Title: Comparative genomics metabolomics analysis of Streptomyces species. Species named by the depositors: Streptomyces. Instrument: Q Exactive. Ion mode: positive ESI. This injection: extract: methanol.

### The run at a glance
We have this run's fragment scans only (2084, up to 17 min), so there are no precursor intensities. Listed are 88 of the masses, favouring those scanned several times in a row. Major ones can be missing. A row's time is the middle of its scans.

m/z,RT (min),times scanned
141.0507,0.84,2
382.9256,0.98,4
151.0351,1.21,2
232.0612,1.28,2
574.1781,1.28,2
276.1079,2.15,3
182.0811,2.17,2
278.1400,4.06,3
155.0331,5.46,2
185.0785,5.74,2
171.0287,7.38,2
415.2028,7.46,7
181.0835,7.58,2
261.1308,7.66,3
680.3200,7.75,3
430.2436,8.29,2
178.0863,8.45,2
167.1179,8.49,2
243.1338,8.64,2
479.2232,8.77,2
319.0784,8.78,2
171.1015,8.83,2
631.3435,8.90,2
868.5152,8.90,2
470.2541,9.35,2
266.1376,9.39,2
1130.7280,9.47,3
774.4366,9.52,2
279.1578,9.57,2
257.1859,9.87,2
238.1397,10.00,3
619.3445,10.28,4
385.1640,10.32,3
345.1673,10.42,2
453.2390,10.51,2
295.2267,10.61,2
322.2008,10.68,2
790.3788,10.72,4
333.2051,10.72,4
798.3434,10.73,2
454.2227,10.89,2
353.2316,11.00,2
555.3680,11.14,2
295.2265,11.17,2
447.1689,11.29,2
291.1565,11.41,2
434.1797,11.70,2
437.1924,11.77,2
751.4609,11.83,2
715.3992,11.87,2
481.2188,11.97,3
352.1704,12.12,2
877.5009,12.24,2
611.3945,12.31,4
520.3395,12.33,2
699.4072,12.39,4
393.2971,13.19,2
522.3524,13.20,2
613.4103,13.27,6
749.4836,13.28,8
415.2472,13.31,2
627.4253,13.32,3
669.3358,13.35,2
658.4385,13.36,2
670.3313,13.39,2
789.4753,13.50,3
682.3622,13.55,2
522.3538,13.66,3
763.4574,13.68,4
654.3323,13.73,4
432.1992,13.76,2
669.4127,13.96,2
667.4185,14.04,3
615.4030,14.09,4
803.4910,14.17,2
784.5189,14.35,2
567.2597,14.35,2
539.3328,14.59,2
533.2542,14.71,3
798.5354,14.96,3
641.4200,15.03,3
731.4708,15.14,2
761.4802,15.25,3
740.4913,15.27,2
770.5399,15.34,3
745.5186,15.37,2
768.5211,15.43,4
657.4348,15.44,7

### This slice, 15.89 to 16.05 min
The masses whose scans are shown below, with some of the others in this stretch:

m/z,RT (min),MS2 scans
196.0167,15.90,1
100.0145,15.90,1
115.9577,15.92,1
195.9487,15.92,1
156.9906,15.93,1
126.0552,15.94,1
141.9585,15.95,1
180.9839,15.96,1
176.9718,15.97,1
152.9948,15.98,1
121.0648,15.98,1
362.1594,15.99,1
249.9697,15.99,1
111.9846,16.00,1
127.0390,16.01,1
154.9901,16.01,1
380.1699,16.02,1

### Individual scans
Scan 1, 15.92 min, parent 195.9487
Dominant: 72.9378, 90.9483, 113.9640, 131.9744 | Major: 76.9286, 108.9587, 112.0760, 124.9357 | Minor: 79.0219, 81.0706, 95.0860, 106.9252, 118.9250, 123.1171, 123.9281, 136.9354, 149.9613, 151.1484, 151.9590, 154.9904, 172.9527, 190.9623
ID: Likely inorganic or metal-containing ion.

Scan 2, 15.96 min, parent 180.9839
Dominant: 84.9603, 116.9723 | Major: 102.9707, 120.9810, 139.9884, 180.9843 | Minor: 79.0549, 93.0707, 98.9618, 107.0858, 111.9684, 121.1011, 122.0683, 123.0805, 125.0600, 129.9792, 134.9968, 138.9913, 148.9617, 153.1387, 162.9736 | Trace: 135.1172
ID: No formula scored well. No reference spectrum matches.

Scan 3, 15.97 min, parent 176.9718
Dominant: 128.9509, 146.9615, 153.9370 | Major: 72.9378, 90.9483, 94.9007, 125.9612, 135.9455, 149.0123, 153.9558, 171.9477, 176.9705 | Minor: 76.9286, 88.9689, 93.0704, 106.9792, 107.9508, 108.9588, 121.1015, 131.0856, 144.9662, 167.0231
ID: Likely inorganic or metal-containing ion.

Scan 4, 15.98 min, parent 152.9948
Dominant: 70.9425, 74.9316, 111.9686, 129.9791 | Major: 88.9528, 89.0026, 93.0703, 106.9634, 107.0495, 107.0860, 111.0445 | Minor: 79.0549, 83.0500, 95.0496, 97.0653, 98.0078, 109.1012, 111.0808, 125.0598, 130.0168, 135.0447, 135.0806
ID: Likely inorganic or metal-containing ion. This scan alone may not settle the call.

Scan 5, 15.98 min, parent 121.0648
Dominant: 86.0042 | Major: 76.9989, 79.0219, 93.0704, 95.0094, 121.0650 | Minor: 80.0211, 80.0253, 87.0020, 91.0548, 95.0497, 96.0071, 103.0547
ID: Neutral losses: CO to 93.0704, CH2O to 91.0548. Peaks explained: 103.0547 C8H7+, 95.0497 C6H7O+, 93.0704 C7H9+, 91.0548 C7H7+. Composition C8H9O+; not identified further. Much of the strong signal is not assigned to this ion.

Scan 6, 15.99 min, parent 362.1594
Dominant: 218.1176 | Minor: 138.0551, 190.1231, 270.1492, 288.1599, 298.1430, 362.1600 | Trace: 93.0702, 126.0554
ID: Neutral losses: C2H2O3 to 288.1599. Fragments: 288.1599 C17H22NO3+, 270.1492 C17H20NO2+, 218.1176 C13H16NO2+, 190.1231 C12H16NO+, 138.0551 C7H8NO2+. Ion C19H24NO6+, likely [M+H]+ of C19H23NO6; structure open.

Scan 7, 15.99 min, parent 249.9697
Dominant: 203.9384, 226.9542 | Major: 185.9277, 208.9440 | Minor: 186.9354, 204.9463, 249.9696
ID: Likely inorganic or metal-containing ion.

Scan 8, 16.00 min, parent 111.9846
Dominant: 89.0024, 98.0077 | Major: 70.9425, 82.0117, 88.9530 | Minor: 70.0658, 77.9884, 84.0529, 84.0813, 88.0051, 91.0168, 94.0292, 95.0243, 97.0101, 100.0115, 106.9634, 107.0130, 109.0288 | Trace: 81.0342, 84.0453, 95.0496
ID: No formula scored well. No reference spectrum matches.

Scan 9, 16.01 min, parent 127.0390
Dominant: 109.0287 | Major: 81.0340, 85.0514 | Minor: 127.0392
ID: Assigned product ions: 109.0287 C6H5O2+, 81.0340 C5H5O+. Composition C6H7O3+; not identified further.

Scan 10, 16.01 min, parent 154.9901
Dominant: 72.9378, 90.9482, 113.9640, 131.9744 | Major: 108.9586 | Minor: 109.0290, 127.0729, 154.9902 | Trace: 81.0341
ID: Likely inorganic or metal-containing ion.

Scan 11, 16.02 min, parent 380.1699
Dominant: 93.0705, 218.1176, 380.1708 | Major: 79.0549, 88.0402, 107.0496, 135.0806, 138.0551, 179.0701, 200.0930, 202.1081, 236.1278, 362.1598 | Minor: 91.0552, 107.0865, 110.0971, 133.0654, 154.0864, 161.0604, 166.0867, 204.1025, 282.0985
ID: Neutral losses: H2O to 362.1598, C6H10O5 to 218.1176. Peaks explained: 362.1598 C19H24NO6+, 218.1176 C13H16NO2+, 135.0806 C9H11O+, 93.0705 C7H9+. Ion C19H26NO7+, likely [M+H]+ of C19H25NO7; structure open.

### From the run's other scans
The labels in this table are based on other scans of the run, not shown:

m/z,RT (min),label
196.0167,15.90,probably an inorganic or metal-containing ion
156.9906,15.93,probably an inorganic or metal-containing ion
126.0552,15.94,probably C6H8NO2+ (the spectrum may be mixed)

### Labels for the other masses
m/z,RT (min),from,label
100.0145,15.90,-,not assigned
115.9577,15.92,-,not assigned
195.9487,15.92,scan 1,probably an inorganic or metal-containing ion
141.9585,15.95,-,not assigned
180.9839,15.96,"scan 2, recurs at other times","not assigned (perhaps background, or a peak's tail)"
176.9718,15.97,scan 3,probably an inorganic or metal-containing ion
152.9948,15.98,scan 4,probably an inorganic or metal-containing ion
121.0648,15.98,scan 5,probably C8H9O+ (the spectrum may be mixed)
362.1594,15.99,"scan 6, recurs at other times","probably C19H23NO6 [M+H]+ (perhaps background, or a peak's tail)"
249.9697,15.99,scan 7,probably an inorganic or metal-containing ion
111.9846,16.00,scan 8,not assigned
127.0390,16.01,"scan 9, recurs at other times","C6H7O3+ (perhaps background, or a peak's tail)"
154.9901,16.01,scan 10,probably an inorganic or metal-containing ion
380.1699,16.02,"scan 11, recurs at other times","probably C19H25NO7 [M+H]+ (perhaps background, or a peak's tail)"